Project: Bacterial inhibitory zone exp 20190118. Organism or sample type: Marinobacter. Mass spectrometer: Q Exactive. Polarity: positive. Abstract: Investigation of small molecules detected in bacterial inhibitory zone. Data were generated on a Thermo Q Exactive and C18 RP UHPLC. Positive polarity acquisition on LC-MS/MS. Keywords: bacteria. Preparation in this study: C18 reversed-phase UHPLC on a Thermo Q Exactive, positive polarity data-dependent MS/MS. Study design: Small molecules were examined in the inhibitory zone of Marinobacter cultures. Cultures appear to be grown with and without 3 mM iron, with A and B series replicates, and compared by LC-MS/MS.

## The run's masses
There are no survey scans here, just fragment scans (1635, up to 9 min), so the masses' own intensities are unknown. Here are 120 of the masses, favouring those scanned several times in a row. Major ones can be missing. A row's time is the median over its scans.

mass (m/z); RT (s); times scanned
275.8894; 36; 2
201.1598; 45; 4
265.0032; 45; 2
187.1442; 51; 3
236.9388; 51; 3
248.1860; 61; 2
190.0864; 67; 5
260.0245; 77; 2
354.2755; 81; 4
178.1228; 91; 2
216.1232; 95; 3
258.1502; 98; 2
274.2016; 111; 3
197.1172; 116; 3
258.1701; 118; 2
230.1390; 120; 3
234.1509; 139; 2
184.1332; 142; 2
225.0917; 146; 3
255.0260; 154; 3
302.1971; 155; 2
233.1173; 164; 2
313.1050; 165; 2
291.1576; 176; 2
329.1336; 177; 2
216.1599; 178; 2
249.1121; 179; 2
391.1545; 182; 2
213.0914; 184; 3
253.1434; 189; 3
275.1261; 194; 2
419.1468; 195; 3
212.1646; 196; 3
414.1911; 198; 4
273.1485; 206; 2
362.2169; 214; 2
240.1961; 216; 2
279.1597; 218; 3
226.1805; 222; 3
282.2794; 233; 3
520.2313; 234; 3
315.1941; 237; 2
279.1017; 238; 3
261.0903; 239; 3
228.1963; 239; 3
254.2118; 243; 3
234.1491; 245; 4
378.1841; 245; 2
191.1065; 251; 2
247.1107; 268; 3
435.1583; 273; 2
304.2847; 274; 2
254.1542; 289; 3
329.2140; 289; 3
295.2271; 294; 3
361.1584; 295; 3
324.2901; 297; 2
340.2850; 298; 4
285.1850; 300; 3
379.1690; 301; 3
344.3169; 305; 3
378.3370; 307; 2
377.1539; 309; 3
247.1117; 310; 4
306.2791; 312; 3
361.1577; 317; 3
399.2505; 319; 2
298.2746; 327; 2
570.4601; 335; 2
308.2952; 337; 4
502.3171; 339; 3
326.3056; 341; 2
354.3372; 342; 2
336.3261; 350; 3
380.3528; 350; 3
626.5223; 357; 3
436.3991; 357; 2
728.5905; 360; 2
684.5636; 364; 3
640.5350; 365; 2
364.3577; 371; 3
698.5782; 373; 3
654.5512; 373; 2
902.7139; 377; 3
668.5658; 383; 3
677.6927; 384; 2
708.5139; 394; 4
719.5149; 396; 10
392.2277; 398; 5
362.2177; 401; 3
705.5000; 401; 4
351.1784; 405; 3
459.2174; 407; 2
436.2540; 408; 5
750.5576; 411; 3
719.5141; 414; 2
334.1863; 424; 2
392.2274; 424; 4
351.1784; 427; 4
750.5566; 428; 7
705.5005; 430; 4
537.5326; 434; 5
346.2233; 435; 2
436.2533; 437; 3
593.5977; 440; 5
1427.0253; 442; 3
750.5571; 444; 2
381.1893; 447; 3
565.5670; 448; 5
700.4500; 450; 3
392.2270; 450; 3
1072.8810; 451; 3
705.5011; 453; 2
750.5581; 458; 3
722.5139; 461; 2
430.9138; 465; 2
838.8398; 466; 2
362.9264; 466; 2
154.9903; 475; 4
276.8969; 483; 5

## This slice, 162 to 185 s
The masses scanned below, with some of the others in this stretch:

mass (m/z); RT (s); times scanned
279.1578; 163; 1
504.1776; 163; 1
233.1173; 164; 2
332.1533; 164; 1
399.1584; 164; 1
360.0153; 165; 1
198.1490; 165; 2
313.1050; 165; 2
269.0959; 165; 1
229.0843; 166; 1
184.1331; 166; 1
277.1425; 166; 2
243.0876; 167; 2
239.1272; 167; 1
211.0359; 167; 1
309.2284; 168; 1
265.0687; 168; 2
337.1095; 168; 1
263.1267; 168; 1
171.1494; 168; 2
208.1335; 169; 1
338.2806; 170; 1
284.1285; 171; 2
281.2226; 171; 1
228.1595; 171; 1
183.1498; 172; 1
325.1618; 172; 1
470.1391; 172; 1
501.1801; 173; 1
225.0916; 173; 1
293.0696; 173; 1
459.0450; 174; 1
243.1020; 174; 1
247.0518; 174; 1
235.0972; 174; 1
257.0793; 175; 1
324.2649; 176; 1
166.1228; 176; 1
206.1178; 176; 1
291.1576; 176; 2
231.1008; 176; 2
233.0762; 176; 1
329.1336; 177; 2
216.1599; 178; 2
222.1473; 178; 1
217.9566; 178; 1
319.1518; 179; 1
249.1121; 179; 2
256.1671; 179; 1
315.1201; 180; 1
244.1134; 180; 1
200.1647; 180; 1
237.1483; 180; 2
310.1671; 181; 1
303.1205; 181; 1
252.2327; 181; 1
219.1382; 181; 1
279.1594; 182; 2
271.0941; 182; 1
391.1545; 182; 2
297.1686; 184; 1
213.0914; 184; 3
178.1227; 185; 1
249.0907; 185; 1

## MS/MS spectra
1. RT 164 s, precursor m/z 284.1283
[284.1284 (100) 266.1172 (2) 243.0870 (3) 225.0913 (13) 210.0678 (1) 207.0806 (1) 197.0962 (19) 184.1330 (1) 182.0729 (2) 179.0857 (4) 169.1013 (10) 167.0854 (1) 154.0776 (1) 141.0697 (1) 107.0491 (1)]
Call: Ion C17H18NO3+, likely [M+H]+ of C17H17NO3; structure open. Estimated probability 0.73.
Peaks: 107.0491: C7H7O+; 167.0854: C13H11+; 169.1013: C13H13+; 179.0857: C14H11+; 182.0729: C13H10O+•; 197.0962: C14H13O+; 207.0806: C15H11O+; 225.0913: C15H13O2+; 266.1172: C17H16NO2+; 284.1284: C17H18NO3+ (precursor)

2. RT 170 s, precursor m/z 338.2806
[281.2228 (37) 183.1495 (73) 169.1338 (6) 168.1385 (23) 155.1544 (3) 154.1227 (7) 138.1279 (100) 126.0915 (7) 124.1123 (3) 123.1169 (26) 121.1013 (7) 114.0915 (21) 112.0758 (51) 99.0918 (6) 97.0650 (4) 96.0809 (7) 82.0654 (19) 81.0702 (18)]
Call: Ion C19H36N3O2+, likely [M+H]+ of C19H35N3O2; structure open. Estimated probability 0.85.
Peaks: 81.0702: C6H9+; 82.0654: C5H8N+; 96.0809: C6H10N+; 99.0918: C5H11N2+; 112.0758: C6H10NO+; 114.0915: C6H12NO+; 121.1013: C9H13+; 123.1169: C9H15+; 126.0915: C7H12NO+; 138.1279: C9H16N+; 154.1227: C9H16NO+; 168.1385: C10H18NO+; 169.1338: C9H17N2O+; 183.1495: C10H19N2O+; 281.2228: C16H29N2O2+

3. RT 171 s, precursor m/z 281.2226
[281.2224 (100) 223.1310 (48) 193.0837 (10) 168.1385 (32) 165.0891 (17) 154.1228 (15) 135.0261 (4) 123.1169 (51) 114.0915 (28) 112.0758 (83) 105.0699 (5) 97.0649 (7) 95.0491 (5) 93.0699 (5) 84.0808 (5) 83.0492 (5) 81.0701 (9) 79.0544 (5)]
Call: Composition C16H29N2O2+; not identified further. Estimated probability 0.91.
Peaks: 79.0544: C6H7+; 81.0701: C6H9+; 83.0492: C5H7O+; 84.0808: C5H10N+; 93.0699: C7H9+; 95.0491: C6H7O+; 97.0649: C6H9O+; 105.0699: C8H9+; 112.0758: C6H10NO+; 114.0915: C6H12NO+; 123.1169: C9H15+; 154.1228: C9H16NO+; 168.1385: C10H18NO+; 281.2224: C16H29N2O2+ (precursor)

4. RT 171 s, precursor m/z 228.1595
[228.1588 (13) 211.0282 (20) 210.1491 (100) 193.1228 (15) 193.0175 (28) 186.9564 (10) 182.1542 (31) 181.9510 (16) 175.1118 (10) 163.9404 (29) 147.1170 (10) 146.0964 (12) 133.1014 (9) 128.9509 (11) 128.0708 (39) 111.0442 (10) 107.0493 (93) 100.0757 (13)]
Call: Ion C12H22NO3+, likely [M+H]+ of C12H21NO3; structure open. Estimated probability 0.95.
Peaks: 100.0757: C5H10NO+; 107.0493: C7H7O+; 111.0442: C6H7O2+; 128.0708: C6H10NO2+; 133.1014: C10H13+; 146.0964: C10H12N+; 147.1170: C11H15+; 175.1118: C12H15O+; 182.1542: C11H20NO+; 193.1228: C12H17O2+; 210.1491: C12H20NO2+; 228.1588: C12H22NO3+ (precursor)

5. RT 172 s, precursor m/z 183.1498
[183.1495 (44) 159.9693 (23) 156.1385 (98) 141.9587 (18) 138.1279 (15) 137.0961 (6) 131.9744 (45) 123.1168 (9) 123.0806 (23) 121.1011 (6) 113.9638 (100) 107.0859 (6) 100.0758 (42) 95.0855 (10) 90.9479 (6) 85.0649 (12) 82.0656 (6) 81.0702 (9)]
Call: Ion C10H19N2O+, likely [M+H]+ of C10H18N2O; structure open. Estimated probability 0.79.
Peaks: 81.0702: C6H9+; 82.0656: C5H8N+; 85.0649: C5H9O+; 95.0855: C7H11+; 100.0758: C5H10NO+; 107.0859: C8H11+; 121.1011: C9H13+; 123.0806: C8H11O+; 123.1168: C9H15+; 137.0961: C9H13O+; 138.1279: C9H16N+; 156.1385: C9H18NO+; 183.1495: C10H19N2O+ (precursor)

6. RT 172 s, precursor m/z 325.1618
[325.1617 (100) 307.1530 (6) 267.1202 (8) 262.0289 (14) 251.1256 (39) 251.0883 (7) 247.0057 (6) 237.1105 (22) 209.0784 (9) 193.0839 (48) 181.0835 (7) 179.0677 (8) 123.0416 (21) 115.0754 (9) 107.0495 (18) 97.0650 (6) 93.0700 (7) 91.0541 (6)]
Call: Ion formula probably C15H26NaO6+. Estimated probability 0.82.
Peaks: 91.0541: C7H7+; 93.0700: C7H9+; 97.0650: C6H9O+; 107.0495: C7H7O+; 115.0754: C6H11O2+; 123.0416: C5H8NaO2+; 179.0677: C8H12NaO3+; 181.0835: C8H14NaO3+; 193.0839: C9H14NaO3+; 209.0784: C9H14NaO4+; 237.1105: C11H18NaO4+; 251.0883: C11H16NaO5+; 251.1256: C12H20NaO4+; 267.1202: C12H20NaO5+; 307.1530: C15H24NaO5+; 325.1617: C15H26NaO6+ (precursor)

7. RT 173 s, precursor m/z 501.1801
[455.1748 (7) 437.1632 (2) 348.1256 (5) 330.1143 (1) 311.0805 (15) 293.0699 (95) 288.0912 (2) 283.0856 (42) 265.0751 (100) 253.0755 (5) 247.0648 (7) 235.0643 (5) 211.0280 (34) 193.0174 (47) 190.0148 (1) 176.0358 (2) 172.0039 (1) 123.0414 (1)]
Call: Candidate ion formulas, none certain: C24H29N4O6S+ 0.26; C23H35O8P2+ 0.25; C18H30N4NaO11+ 0.21.

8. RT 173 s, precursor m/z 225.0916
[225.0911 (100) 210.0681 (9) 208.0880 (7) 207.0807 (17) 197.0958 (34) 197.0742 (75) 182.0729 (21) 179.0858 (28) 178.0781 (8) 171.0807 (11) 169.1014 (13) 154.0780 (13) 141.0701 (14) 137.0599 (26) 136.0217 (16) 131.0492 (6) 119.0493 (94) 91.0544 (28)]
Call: Composition C15H13O2+; not identified further. Estimated probability 1.00.
Peaks: 91.0544: C7H7+; 119.0493: C8H7O+; 131.0492: C9H7O+; 137.0599: C8H9O2+; 141.0701: C11H9+; 154.0780: C12H10+•; 169.1014: C13H13+; 171.0807: C12H11O+; 179.0858: C14H11+; 182.0729: C13H10O+•; 197.0958: C14H13O+; 207.0807: C15H11O+; 225.0911: C15H13O2+ (precursor)

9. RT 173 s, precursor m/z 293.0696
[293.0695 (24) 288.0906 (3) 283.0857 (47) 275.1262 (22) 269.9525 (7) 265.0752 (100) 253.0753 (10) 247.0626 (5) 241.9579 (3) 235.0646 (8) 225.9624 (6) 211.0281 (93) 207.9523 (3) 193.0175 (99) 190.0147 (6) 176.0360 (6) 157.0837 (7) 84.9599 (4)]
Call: Likely metal adduct ion. Estimated probability 0.66.

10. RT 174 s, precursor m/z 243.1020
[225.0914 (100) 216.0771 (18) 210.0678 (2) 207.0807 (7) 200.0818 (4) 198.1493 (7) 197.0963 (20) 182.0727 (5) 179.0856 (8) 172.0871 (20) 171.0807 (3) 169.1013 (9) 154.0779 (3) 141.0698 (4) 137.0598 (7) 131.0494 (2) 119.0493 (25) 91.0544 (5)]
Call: Composition C15H15O3+; not identified further. Estimated probability 1.00.
Peaks: 91.0544: C7H7+; 119.0493: C8H7O+; 137.0598: C8H9O2+; 169.1013: C13H13+; 179.0856: C14H11+; 197.0963: C14H13O+; 207.0807: C15H11O+; 216.0771: C13H12O3+•; 225.0914: C15H13O2+

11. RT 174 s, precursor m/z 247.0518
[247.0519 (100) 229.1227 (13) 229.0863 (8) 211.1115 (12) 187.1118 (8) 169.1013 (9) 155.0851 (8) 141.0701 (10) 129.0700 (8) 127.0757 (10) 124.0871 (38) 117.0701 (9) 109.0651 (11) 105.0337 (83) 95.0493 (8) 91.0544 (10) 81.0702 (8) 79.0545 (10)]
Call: Small ions: 155.0851 C12H11+, 141.0701 C11H9+, 129.0700 C10H9+, 117.0701 C9H9+, 109.0651 C7H9O+, 95.0493 C6H7O+, 91.0544 C7H7+, 81.0702 C6H9+, 79.0545 C6H7+.

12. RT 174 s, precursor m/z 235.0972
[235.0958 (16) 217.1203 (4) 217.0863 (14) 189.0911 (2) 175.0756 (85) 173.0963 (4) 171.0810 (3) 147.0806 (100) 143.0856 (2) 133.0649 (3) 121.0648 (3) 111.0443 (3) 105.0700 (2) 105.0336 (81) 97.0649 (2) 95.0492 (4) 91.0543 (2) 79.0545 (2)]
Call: Ion C13H15O4+, likely [M+H]+ of C13H14O4; structure open. Estimated probability 0.86.
Peaks: 95.0492: C6H7O+; 105.0336: C7H5O+; 147.0806: C10H11O+; 173.0963: C12H13O+; 175.0756: C11H11O2+; 217.0863: C13H13O3+; 235.0958: C13H15O4+ (precursor)

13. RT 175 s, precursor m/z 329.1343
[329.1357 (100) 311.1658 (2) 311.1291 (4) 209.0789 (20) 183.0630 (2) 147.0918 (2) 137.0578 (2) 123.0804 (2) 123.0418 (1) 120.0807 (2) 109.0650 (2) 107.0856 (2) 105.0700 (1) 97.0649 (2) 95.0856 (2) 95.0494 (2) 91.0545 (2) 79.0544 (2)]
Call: Small ions: 147.0918 C9H11N2+, 120.0807 C8H10N+, 109.0650 C7H9O+, 107.0856 C8H11+, 105.0700 C8H9+, 95.0856 C7H11+, 95.0494 C6H7O+, 91.0545 C7H7+, 79.0544 C6H7+.

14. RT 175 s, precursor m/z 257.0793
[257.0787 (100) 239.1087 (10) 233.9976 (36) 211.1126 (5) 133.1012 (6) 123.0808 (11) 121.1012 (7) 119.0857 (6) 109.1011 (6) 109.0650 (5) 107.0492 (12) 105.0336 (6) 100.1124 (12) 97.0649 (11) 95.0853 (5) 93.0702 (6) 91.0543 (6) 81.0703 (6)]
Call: Comes out with scan 12, and the two masses fit one molecule, C13H14O4, as [M+H]+ there and [M+Na]+ here. The ion is then C13H14NaO4+.
Peaks: 81.0703: C6H9+; 91.0543: C7H7+; 93.0702: C7H9+; 95.0853: C7H11+; 97.0649: C6H9O+; 105.0336: C7H5O+; 107.0492: C7H7O+; 109.0650: C7H9O+; 119.0857: C9H11+; 121.1012: C9H13+; 123.0808: C8H11O+; 133.1012: C10H13+; 257.0787: C13H14NaO4+ (precursor)

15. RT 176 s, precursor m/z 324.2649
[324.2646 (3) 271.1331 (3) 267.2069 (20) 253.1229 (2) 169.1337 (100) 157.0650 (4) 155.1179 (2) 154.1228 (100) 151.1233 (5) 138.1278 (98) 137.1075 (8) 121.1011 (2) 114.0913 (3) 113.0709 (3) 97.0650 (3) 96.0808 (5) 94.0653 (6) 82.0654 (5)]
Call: Ion formula probably C18H34N3O2+. Estimated probability 0.62.
Peaks: 82.0654: C5H8N+; 94.0653: C6H8N+; 96.0808: C6H10N+; 137.1075: C8H13N2+; 138.1278: C9H16N+; 151.1233: C9H15N2+; 154.1228: C9H16NO+; 169.1337: C9H17N2O+; 267.2069: C15H27N2O2+; 324.2646: C18H34N3O2+ (precursor)

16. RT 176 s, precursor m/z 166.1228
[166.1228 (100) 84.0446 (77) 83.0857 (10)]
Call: Composition C10H16NO+; not identified further. Estimated probability 0.98.
Peaks: 83.0857: C6H11+; 84.0446: C4H6NO+; 166.1228: C10H16NO+ (precursor)

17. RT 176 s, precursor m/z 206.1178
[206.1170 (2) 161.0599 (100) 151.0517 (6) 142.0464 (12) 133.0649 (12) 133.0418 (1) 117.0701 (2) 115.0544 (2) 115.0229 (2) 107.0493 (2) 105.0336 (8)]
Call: Composition C12H16NO2+; not identified further. Estimated probability 0.91.
Peaks: 105.0336: C7H5O+; 133.0649: C9H9O+; 161.0599: C10H9O2+; 206.1170: C12H16NO2+ (precursor)

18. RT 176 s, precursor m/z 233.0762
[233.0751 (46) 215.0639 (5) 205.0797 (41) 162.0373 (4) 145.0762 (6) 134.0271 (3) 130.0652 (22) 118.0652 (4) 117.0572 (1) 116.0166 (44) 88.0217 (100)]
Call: Small ions: 145.0762 C9H9N2+, 130.0652 C9H8N+. Commonly read as 130.0652 (indole methylene), though other structures fit.

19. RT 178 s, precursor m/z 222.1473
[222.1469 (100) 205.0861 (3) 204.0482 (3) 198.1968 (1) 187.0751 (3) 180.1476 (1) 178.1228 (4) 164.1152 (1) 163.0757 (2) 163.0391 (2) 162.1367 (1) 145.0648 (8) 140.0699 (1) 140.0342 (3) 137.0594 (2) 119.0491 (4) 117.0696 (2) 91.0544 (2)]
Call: Small ions: 117.0696 C9H9+, 91.0544 C7H7+. Commonly read as 91.0544 (benzyl or tropylium), though other structures fit.

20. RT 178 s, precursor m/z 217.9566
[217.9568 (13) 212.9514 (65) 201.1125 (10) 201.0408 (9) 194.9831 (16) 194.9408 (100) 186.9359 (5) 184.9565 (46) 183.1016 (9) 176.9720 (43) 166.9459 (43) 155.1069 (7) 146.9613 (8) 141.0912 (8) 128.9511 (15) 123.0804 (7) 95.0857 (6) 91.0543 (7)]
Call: Likely inorganic or metal-containing ion. Estimated probability 0.80.

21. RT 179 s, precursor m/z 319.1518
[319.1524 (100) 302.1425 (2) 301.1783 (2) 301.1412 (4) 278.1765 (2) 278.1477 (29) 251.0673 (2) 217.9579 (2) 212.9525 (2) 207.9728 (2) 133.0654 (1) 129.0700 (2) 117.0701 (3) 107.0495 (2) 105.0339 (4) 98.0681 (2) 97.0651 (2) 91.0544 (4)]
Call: Ion formula probably C16H24NaO5+. Estimated probability 0.80.
Peaks: 91.0544: C7H7+; 97.0651: C6H9O+; 105.0339: C7H5O+; 107.0495: C7H7O+; 117.0701: C9H9+; 129.0700: C10H9+; 133.0654: C9H9O+; 301.1412: C16H22NaO4+; 319.1524: C16H24NaO5+ (precursor)

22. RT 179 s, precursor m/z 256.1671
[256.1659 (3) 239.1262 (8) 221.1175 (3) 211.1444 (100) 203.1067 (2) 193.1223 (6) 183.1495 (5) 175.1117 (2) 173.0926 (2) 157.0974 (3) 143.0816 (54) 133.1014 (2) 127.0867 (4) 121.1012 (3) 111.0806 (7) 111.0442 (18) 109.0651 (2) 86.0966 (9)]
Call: Ion C12H22N3O3+, likely [M+H]+ of C12H21N3O3; structure open. Estimated probability 0.86.
Peaks: 86.0966: C5H12N+; 111.0442: C6H7O2+; 111.0806: C7H11O+; 127.0867: C6H11N2O+; 143.0816: C6H11N2O2+; 183.1495: C10H19N2O+; 211.1444: C11H19N2O2+; 256.1659: C12H22N3O3+ (precursor)

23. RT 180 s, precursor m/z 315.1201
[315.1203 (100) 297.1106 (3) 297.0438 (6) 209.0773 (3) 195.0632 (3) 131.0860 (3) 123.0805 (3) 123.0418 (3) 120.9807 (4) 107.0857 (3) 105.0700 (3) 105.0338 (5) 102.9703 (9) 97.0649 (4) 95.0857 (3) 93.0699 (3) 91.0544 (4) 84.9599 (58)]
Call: Ion formula probably C16H20NaO5+. This ion alone may not settle the call.

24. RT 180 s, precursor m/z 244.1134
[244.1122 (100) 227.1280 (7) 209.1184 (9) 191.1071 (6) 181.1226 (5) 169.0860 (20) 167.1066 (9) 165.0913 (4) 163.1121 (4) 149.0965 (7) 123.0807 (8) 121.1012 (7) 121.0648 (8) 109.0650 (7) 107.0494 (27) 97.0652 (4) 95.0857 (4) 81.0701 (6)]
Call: Small ions: 149.0965 C10H13O+, 123.0807 C8H11O+, 121.1012 C9H13+, 109.0650 C7H9O+, 107.0494 C7H7O+, 97.0652 C6H9O+, 95.0857 C7H11+, 81.0701 C6H9+.

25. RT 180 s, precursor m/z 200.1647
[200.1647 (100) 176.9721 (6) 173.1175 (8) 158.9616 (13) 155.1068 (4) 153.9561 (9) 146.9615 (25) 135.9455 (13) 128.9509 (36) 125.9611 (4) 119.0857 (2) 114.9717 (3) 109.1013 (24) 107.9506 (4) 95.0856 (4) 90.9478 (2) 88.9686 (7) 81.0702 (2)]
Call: Ion formula probably C11H22NO2+. The call may need more than this one scan.

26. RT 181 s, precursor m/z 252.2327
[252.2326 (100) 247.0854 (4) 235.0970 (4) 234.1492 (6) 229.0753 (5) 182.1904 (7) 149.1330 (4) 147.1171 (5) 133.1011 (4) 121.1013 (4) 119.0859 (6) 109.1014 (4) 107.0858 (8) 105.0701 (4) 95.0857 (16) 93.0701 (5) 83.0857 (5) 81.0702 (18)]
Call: Ion formula probably C16H30NO+. Estimated probability 0.59.
Peaks: 81.0702: C6H9+; 83.0857: C6H11+; 93.0701: C7H9+; 95.0857: C7H11+; 105.0701: C8H9+; 107.0858: C8H11+; 109.1014: C8H13+; 119.0859: C9H11+; 121.1013: C9H13+; 133.1011: C10H13+; 149.1330: C11H17+; 182.1904: C12H24N+; 252.2326: C16H30NO+ (precursor)

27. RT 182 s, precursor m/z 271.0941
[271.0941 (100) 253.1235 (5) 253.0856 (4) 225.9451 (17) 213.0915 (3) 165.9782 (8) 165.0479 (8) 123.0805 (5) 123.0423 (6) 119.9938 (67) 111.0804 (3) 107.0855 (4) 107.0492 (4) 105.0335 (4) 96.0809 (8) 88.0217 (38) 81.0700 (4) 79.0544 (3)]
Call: Composition C14H16NaO4+; not identified further. A better scan would help confirm this.

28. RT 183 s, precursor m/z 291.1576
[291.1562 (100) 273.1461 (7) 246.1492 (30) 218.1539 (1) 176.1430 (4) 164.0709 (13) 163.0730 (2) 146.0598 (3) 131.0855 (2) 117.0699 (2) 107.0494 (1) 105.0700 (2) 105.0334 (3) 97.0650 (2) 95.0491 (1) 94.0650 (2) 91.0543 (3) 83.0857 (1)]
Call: Ion formula probably C15H24NaO4+. A better scan would help confirm this.

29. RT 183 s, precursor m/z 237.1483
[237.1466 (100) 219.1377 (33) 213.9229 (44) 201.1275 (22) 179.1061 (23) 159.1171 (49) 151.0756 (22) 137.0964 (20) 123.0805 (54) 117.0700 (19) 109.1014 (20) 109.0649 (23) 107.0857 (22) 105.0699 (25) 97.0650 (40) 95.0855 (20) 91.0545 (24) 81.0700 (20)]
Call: Neutral losses: H2O to 219.1377, 2 H2O to 201.1275. Small ions: 159.1171 C12H15+, 137.0964 C9H13O+, 117.0700 C9H9+, 109.1014 C8H13+, 109.0649 C7H9O+, 107.0857 C8H11+, 105.0699 C8H9+, 97.0650 C6H9O+, 95.0855 C7H11+, 91.0545 C7H7+, 81.0700 C6H9+. Commonly read as 91.0545 (benzyl or tropylium), though other structures fit.

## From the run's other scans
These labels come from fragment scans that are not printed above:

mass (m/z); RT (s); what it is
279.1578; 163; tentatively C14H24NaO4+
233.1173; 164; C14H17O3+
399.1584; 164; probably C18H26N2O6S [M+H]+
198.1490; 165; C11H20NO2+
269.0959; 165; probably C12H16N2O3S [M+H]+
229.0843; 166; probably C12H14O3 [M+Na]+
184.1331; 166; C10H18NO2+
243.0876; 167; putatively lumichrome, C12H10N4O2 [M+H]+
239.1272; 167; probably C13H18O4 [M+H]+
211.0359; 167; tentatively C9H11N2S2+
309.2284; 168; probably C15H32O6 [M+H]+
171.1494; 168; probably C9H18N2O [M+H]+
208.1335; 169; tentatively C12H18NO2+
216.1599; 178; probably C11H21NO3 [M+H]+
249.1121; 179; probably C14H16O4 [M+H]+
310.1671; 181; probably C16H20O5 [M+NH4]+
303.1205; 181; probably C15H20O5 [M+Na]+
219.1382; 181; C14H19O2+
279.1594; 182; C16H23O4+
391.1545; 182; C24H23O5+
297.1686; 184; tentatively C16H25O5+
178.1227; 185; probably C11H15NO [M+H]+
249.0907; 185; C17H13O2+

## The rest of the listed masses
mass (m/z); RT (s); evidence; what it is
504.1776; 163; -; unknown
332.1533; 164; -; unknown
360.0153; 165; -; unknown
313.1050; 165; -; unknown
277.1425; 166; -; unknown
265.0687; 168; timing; probably [M+Na]+ of the molecule that gives 243.0876 (putatively lumichrome)
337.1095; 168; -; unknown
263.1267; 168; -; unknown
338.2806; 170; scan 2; probably C19H35N3O2 [M+H]+
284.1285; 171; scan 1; probably C17H17NO3 [M+H]+
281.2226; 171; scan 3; C16H29N2O2+
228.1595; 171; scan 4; probably C12H21NO3 [M+H]+
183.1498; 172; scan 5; probably C10H18N2O [M+H]+
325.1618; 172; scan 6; tentatively C15H26NaO6+
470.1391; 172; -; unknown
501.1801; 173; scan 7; unknown
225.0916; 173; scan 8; C15H13O2+
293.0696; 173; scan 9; probably a metal adduct ion
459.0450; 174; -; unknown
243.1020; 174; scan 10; C15H15O3+
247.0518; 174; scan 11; unknown
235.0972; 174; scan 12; probably C13H14O4 [M+H]+
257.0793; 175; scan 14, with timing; probably [M+Na]+ of the molecule that gives 235.0972 (C13H14O4)
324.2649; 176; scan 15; tentatively C18H34N3O2+
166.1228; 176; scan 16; C10H16NO+
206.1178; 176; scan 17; C12H16NO2+
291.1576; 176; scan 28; tentatively C15H24NaO4+
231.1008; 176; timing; probably [M+H-H2O]+ of the molecule that gives 249.1121 (C14H16O4)
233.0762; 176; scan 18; unknown
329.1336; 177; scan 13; unknown
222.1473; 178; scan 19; unknown
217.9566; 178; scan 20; probably an inorganic or metal-containing ion
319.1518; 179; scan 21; tentatively C16H24NaO5+
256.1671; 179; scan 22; probably C12H21N3O3 [M+H]+
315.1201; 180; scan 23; tentatively C16H20NaO5+
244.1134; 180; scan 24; unknown
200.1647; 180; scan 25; tentatively C11H22NO2+
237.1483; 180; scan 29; unknown
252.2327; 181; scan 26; tentatively C16H30NO+
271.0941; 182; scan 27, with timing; probably [M+Na]+ of the molecule that gives 249.1121 (C14H16O4)
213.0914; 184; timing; probably [M+H-2H2O]+ of the molecule that gives 249.1121 (C14H16O4)

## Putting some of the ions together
- At 167 s, 2 masses probably come from one molecule, putatively lumichrome (C12H10N4O2): 243.0876 [M+H]+ and 265.0687 [M+Na]+.
- At 174 s, 2 masses probably come from one molecule, C13H14O4: 235.0972 [M+H]+ and 257.0793 [M+Na]+.
- At 179 s, 4 masses probably come from one molecule, C14H16O4: 249.1121 [M+H]+, 271.0941 [M+Na]+, 231.1008 [M+H-H2O]+ and 213.0914 [M+H-2H2O]+.